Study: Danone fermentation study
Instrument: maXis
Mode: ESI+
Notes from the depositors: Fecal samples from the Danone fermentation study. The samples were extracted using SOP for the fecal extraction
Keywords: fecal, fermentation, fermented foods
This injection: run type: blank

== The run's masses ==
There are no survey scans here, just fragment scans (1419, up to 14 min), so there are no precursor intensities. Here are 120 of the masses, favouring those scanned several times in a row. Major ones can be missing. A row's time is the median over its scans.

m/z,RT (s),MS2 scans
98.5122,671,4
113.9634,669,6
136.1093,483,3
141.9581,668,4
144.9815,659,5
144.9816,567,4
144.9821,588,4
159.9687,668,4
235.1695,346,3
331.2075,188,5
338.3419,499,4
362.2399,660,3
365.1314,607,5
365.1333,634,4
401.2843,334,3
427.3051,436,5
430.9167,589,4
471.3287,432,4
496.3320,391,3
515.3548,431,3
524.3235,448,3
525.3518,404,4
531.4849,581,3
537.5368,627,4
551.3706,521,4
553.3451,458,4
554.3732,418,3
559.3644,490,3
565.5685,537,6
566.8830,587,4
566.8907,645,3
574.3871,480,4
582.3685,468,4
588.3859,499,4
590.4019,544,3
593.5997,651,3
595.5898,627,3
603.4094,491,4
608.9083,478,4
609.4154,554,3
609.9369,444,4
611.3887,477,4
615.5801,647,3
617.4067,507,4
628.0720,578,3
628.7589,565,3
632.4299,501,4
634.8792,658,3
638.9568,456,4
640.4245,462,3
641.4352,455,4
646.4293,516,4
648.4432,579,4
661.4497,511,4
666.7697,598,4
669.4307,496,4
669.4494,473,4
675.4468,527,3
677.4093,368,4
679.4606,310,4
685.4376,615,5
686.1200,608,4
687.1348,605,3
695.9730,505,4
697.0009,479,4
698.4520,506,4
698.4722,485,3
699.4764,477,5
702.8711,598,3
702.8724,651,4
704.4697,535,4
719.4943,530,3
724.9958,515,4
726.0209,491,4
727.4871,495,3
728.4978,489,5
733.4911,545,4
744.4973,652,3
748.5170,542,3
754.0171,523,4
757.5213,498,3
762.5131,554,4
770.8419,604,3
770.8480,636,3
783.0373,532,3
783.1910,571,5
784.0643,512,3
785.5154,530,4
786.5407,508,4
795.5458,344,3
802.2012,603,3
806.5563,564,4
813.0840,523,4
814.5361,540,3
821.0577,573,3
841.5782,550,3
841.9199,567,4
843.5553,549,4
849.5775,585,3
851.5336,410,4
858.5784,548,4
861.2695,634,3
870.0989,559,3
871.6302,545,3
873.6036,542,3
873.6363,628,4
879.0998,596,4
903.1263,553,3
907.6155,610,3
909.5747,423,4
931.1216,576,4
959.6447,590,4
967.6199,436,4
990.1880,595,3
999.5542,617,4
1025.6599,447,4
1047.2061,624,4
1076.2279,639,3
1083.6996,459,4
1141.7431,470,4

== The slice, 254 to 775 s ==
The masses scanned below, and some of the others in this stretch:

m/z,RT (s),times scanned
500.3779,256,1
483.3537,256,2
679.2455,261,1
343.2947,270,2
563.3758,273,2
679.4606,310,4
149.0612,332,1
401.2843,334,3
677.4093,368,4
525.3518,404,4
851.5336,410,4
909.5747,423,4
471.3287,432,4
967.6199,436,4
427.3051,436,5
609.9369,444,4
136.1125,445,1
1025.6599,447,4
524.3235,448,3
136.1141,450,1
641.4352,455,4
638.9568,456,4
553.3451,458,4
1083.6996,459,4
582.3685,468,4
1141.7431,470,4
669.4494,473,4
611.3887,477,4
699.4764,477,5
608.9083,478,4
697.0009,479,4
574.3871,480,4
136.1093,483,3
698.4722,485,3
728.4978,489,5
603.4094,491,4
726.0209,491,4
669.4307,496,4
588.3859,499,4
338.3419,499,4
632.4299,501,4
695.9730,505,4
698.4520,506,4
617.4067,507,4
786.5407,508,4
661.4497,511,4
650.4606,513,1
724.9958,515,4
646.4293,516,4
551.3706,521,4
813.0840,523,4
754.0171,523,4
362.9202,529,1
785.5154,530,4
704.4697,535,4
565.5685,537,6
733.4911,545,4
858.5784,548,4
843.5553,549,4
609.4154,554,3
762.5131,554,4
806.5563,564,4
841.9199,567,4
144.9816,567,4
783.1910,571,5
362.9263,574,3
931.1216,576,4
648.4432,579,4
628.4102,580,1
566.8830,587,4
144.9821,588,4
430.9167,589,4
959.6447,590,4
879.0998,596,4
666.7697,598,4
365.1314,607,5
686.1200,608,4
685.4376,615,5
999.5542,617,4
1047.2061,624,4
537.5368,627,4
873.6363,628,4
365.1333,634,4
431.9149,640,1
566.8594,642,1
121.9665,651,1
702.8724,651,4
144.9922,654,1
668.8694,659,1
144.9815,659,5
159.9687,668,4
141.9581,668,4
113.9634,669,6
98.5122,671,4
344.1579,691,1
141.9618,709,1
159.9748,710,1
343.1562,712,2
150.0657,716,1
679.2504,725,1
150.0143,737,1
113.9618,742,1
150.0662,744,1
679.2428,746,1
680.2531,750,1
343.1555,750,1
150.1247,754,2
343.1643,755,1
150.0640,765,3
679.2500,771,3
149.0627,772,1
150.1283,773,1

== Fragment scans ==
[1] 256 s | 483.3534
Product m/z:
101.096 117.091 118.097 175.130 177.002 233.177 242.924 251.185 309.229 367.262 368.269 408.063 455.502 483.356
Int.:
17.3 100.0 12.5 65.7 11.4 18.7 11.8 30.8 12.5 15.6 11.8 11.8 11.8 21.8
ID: [M+H]+ of C24H50O9, probably PPG (8), CC(O)COC(C)COC(C)COC(C)COC(C)COC(C)COC(C)COC(C)CO.

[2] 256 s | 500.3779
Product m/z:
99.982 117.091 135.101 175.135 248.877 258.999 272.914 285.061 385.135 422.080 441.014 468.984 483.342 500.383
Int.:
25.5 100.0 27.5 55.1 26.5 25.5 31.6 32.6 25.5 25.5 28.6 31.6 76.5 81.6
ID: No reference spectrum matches. No formula scored well. Small ions: 135.101 C6H15O3+, 117.091 C6H13O2+.

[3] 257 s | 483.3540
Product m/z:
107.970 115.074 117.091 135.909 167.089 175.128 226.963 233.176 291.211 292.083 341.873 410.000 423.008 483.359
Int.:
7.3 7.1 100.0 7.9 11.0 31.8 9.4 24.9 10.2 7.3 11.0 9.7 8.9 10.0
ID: [M+H]+ of C24H50O9; best candidate, uncertain: PPG (8), CC(O)COC(C)COC(C)COC(C)COC(C)COC(C)COC(C)COC(C)CO. Confidence 0.60.
Possible structures for C24H50O9 [M+H]+ (probability): PPG (8), CC(O)COC(C)COC(C)COC(C)COC(C)COC(C)COC(C)COC(C)CO 60%; none of these 40%
Peak formulas, by exact mass: 117.091 = C6H13O2+

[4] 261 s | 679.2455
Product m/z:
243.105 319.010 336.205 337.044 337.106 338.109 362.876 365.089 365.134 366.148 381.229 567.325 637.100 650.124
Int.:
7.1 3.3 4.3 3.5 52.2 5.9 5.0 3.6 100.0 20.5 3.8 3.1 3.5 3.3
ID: Likely formula C35H34N8O5S ([M+H]+, ion C35H35N8O5S+). Confidence 0.75.
Possible structures for C35H34N8O5S [M+H]+ (probability): [C-]#[N+]C(=Cc1cc2c(s1)-c1ccc(N(C)CCOC(=O)NCc3ccc(COc4nc(N)nc5nc[nH]c45)cc3)cc1C2(C)C)C(=O)OC 29%; COC(=O)C(C#N)=Cc1cc2c(s1)-c1ccc(N(C)CCOC(=O)NCc3ccc(COc4nc(N)nc5nc[nH]c45)cc3)cc1C2(C)C 16%; none of these 55%
Peak formulas, by exact mass: 243.105 = C12H19O3S+

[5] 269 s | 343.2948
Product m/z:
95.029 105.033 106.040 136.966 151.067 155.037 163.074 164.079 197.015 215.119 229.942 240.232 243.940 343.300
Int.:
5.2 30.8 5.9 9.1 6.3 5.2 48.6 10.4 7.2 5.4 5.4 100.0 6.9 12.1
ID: Tentative composition C19H39N2O3+. This scan alone may not settle the call. Confidence 0.87.
Peak formulas, by exact mass: 240.232 = C15H30NO+ loss of C4H9NO2; 105.033 = C7H5O+

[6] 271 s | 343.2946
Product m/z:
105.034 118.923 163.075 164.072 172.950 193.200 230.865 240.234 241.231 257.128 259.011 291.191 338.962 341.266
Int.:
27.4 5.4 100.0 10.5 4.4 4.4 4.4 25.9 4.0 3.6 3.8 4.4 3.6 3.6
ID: Tentative composition C19H39N2O3+. This scan alone may not settle the call. Confidence 0.87.
Peak formulas, by exact mass: 163.075 = C10H11O2+; 105.034 = C7H5O+

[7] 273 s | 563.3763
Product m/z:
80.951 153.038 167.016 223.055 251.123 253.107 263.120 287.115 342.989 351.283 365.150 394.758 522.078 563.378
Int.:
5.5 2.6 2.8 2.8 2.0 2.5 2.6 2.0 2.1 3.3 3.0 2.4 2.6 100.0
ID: Ion formula C27H56NaO10+; adduct and structure open. This ion alone may not settle the call.

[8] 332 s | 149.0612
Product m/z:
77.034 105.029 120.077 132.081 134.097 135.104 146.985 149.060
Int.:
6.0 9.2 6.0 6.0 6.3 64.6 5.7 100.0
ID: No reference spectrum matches. No formula scored well.

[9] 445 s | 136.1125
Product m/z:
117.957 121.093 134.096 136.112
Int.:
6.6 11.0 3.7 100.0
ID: Tentative composition C9H14N+.

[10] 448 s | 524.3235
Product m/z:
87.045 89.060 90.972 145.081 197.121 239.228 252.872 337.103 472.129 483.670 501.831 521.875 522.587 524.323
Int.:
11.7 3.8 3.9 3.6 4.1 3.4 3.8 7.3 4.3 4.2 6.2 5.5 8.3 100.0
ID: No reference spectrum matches. No formula scored well. Small ions: 89.060 C4H9O2+, 87.045 C4H7O2+. Possible markers: 89.060 (polyethylene glycol unit).

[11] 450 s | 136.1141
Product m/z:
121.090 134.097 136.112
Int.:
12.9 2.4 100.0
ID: Tentative composition C9H14N+.

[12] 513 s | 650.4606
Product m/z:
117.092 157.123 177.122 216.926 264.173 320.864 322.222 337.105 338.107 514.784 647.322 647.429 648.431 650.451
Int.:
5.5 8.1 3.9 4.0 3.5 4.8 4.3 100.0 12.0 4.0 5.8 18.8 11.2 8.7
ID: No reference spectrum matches. No formula scored well. Small ions: 157.123 C9H17O2+, 117.092 C6H13O2+.

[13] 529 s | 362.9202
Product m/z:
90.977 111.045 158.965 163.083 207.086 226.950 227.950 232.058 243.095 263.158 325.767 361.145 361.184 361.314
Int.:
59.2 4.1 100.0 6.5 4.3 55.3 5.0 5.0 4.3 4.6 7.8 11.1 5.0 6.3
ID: Reads as inorganic or metal-containing ion. Confidence 0.80.

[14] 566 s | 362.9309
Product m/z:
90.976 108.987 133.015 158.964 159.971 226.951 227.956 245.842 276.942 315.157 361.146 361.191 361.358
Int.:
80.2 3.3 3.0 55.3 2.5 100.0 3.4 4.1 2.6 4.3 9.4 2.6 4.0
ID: Reads as inorganic or metal-containing ion. Confidence 0.80.

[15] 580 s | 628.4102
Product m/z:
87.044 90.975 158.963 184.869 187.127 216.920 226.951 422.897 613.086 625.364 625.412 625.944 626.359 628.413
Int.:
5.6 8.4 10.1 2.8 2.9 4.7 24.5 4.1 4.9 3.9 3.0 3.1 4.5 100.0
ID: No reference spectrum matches. No formula scored well. Small ions: 87.044 C4H7O2+.

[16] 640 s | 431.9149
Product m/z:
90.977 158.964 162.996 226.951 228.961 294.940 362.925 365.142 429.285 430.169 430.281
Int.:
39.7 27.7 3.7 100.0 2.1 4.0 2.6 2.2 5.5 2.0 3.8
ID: Reads as inorganic or metal-containing ion. Confidence 0.80.

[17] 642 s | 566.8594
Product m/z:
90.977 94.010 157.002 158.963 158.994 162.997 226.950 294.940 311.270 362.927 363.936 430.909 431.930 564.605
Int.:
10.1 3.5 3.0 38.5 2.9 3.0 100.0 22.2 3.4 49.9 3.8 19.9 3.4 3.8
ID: Reads as inorganic or metal-containing ion. Confidence 0.80.

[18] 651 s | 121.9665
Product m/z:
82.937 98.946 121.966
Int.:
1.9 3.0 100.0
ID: Reads as inorganic or metal-containing ion. Confidence 0.80.

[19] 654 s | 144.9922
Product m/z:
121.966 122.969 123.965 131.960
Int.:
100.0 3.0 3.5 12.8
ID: Reads as inorganic or metal-containing ion. Confidence 0.80.

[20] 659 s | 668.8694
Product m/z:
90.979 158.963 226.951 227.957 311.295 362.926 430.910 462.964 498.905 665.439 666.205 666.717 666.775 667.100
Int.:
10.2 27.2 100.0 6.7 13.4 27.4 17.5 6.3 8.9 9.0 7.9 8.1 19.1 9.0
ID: Reads as inorganic or metal-containing ion. Confidence 0.65.

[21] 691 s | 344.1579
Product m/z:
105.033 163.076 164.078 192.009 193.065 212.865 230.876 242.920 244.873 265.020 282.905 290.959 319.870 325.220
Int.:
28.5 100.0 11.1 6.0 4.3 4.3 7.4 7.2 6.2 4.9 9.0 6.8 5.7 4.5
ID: Tentatively Di(propylene glycol) dibenzoate, CC(COCC(C)OC(=O)c1ccccc1)OC(=O)c1ccccc1 or a related isomer (C20H22O5, [M+H]+). The selected precursor is its M+1 isotope peak. Confidence 0.63.

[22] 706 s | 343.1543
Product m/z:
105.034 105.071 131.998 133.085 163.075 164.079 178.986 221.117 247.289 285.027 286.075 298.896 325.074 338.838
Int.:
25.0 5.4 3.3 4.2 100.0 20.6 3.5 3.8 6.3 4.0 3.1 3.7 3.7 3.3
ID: Likely Di(propylene glycol) dibenzoate, CC(COCC(C)OC(=O)c1ccccc1)OC(=O)c1ccccc1 or a close isomer (C20H22O5, [M+H]+). Confidence 0.78. Likely class: Benzene and substituted derivatives. This scan alone may not settle the call.
Possible structures for C20H22O5 [M+H]+ (probability): Di(propylene glycol) dibenzoate, CC(COCC(C)OC(=O)c1ccccc1)OC(=O)c1ccccc1 35%; 2-(2-benzoyloxypropoxy)propyl benzoate, CC(COC(=O)c1ccccc1)OCC(C)OC(=O)c1ccccc1 8%; 3-(3-benzoyloxypropoxy)propyl benzoate, O=C(OCCCOCCCOC(=O)c1ccccc1)c1ccccc1 7%; 2-(1-benzoyloxypropan-2-yloxy)propyl benzoate, CC(COC(=O)c1ccccc1)OC(C)COC(=O)c1ccccc1 6%; none of these 44%
Peak formulas, by exact mass: 163.075 = C10H11O2+ loss of C10H12O3; 105.034 = C7H5O+

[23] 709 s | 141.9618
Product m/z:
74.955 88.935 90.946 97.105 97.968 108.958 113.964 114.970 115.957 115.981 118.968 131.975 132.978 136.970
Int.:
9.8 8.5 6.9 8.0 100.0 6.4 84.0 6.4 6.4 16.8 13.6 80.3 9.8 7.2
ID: Reads as inorganic or metal-containing ion. Confidence 0.80.

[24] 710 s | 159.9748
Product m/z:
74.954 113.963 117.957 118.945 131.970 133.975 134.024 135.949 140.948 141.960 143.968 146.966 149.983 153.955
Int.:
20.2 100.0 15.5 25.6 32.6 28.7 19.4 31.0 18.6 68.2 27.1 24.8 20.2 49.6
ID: Reads as inorganic or metal-containing ion. Confidence 0.65.

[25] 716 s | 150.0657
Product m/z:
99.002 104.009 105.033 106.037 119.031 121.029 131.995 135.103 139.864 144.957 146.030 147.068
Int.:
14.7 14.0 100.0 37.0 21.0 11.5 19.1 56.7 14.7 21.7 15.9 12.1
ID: Tentative composition C7H8N3O+. This scan alone may not settle the call.

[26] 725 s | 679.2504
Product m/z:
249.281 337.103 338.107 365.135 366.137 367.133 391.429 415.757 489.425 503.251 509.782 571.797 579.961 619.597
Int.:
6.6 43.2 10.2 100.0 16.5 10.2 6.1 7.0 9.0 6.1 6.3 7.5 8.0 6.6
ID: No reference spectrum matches. Formula candidates: C35H39N2O12+ 0.09.

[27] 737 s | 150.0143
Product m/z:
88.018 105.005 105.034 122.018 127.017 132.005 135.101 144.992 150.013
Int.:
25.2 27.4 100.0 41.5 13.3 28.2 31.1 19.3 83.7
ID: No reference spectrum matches. No formula scored well. Mass differences fit H2O to 132.005, CO to 122.018.

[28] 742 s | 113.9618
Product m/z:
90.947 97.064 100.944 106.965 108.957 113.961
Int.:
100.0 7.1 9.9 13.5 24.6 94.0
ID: Reads as inorganic or metal-containing ion. Confidence 0.80.

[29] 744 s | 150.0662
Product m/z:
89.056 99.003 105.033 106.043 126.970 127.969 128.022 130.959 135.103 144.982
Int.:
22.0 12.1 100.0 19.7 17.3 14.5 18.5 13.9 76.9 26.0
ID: Ion formula C7H8N3O+; adduct and structure open. This scan alone may not settle the call.

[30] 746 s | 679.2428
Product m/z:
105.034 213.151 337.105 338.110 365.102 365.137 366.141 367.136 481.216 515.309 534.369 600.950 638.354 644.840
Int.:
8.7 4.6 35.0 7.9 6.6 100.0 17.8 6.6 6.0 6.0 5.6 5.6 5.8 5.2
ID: Likely formula C35H34N8O5S ([M+H]+, ion C35H35N8O5S+). This scan alone may not settle the call. Confidence 0.75.
Possible structures for C35H34N8O5S [M+H]+ (probability): [C-]#[N+]C(=Cc1cc2c(s1)-c1ccc(N(C)CCOC(=O)NCc3ccc(COc4nc(N)nc5nc[nH]c45)cc3)cc1C2(C)C)C(=O)OC 21%; COC(=O)C(C#N)=Cc1cc2c(s1)-c1ccc(N(C)CCOC(=O)NCc3ccc(COc4nc(N)nc5nc[nH]c45)cc3)cc1C2(C)C 9%; none of these 70%
Peak formulas, by exact mass: 367.136 = C22H23O3S+; 105.034 = C7H5O+

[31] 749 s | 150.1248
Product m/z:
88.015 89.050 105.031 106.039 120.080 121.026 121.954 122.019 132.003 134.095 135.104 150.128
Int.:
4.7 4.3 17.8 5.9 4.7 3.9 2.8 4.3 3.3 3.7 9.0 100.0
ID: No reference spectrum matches. No formula scored well.

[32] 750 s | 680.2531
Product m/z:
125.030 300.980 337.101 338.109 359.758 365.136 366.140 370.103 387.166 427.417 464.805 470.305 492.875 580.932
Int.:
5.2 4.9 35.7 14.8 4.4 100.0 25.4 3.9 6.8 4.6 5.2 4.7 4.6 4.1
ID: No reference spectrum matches. Formula candidates: C30H43NNaO15+ 0.12.

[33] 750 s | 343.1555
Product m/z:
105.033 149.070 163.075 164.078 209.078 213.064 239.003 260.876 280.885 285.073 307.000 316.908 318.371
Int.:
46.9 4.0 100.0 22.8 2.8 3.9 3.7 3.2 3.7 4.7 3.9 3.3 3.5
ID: Tentatively Di(propylene glycol) dibenzoate, CC(COCC(C)OC(=O)c1ccccc1)OC(=O)c1ccccc1 or a related isomer (C20H22O5, [M+H]+). This scan alone may not settle the call. Confidence 0.65.
Possible structures for C20H22O5 [M+H]+ (probability): Di(propylene glycol) dibenzoate, CC(COCC(C)OC(=O)c1ccccc1)OC(=O)c1ccccc1 42%; 2-(2-benzoyloxypropoxy)propyl benzoate, CC(COC(=O)c1ccccc1)OCC(C)OC(=O)c1ccccc1 6%; 3-(3-benzoyloxypropoxy)propyl benzoate, O=C(OCCCOCCCOC(=O)c1ccccc1)c1ccccc1 4%; none of these 48%
Peak formulas, by exact mass: 163.075 = C10H11O2+ loss of C10H12O3; 105.033 = C7H5O+

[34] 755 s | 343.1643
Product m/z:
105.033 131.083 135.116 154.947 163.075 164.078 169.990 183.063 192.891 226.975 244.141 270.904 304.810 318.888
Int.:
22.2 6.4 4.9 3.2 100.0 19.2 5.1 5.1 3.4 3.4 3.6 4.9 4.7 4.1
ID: Likely formula C19H22N2O4 ([M+H]+, ion C19H23N2O4+). This scan alone may not settle the call. Confidence 0.77.
Peak formulas, by exact mass: 163.075 = C10H11O2+ loss of C9H12N2O2; 135.116 = C10H15+; 105.033 = C7H5O+

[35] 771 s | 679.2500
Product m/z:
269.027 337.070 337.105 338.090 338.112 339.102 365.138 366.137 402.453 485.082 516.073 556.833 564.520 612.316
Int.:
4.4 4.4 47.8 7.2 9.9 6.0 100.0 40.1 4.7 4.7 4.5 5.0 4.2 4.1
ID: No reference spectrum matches. Formula candidates: C35H39N2O12+ 0.08.

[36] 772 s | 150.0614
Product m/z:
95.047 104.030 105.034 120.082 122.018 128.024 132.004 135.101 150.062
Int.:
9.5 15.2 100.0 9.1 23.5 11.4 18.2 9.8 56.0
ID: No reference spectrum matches. No formula scored well.

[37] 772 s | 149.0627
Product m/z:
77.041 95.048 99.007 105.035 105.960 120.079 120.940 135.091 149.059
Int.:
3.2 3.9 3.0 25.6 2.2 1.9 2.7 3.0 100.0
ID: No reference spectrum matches. No formula scored well.

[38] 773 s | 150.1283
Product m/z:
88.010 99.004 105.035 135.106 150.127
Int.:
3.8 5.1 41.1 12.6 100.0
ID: Tentative composition C10H16N+. This scan alone may not settle the call.

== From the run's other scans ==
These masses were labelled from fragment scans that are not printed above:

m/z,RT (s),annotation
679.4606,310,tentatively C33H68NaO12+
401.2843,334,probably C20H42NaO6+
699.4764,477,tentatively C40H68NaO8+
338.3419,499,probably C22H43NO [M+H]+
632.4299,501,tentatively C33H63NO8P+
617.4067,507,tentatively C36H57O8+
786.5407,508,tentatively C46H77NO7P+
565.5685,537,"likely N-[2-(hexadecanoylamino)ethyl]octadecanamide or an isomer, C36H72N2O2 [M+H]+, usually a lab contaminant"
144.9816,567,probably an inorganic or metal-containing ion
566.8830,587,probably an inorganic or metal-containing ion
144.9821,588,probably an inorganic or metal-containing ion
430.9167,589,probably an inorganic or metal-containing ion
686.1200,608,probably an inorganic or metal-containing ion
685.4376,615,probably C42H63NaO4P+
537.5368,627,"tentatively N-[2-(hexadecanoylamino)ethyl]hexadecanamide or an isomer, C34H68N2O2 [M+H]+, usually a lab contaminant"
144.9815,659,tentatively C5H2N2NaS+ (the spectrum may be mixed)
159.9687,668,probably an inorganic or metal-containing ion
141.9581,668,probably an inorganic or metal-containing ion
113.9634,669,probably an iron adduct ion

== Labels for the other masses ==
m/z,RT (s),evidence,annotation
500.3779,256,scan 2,unknown
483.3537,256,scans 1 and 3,"likely PPG (8), C24H50O9 [M+H]+, usually a lab contaminant"
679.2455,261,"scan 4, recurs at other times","probably C35H34N8O5S [M+H]+ (perhaps background, or a peak's tail)"
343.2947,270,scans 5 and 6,tentatively C19H39N2O3+
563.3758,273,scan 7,probably C27H56NaO10+
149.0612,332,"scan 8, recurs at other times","unknown (perhaps background, or a peak's tail)"
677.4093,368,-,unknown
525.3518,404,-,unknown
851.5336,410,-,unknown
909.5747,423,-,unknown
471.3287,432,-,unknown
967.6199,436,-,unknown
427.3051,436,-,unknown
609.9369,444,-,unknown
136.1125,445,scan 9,tentatively C9H14N+
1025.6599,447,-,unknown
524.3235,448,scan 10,unknown
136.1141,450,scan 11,tentatively C9H14N+
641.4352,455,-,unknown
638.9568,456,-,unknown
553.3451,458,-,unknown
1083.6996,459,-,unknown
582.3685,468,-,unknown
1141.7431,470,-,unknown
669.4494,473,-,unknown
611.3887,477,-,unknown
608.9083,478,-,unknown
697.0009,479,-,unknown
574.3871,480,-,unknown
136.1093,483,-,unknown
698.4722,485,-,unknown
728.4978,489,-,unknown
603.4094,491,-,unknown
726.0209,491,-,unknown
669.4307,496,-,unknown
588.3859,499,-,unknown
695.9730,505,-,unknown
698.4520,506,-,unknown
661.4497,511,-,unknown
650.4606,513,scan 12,unknown
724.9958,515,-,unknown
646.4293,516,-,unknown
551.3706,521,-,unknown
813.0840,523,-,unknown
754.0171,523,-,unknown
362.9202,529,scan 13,probably an inorganic or metal-containing ion
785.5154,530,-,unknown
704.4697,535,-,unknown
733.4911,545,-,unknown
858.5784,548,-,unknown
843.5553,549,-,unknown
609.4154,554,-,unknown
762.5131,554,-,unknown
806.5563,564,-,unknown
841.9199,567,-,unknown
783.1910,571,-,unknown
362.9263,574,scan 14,probably an inorganic or metal-containing ion
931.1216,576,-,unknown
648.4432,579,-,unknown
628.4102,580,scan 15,unknown
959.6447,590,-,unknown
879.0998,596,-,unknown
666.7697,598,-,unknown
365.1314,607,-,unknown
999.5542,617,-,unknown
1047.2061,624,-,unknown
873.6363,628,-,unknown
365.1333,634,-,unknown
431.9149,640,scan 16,probably an inorganic or metal-containing ion
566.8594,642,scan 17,probably an inorganic or metal-containing ion
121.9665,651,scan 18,probably an inorganic or metal-containing ion
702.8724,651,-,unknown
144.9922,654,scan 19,probably an inorganic or metal-containing ion
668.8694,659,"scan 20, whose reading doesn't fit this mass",unknown
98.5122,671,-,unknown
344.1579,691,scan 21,perhaps an isotope peak of C20H23O5+
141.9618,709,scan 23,probably an inorganic or metal-containing ion
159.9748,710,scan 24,probably an inorganic or metal-containing ion
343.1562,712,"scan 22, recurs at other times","likely Di(propylene glycol) dibenzoate or an isomer, C20H22O5 [M+H]+, usually a lab contaminant (perhaps background, or a peak's tail)"
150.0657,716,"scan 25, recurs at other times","tentatively C7H8N3O+ (perhaps background, or a peak's tail)"
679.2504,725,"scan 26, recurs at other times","unknown (perhaps background, or a peak's tail)"
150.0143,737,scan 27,unknown
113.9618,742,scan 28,probably an inorganic or metal-containing ion
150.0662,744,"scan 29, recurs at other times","probably C7H8N3O+ (perhaps background, or a peak's tail)"
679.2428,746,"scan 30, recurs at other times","probably C35H34N8O5S [M+H]+ (perhaps background, or a peak's tail)"
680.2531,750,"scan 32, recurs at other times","unknown (perhaps background, or a peak's tail)"
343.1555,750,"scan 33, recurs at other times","tentatively Di(propylene glycol) dibenzoate or an isomer, C20H22O5 [M+H]+, usually a lab contaminant (perhaps background, or a peak's tail)"
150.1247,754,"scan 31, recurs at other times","unknown (perhaps background, or a peak's tail)"
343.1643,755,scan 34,probably C19H22N2O4 [M+H]+
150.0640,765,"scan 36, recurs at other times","unknown (perhaps background, or a peak's tail)"
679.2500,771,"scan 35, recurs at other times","unknown (perhaps background, or a peak's tail)"
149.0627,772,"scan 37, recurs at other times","unknown (perhaps background, or a peak's tail)"
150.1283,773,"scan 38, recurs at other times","tentatively C10H16N+ (perhaps background, or a peak's tail)"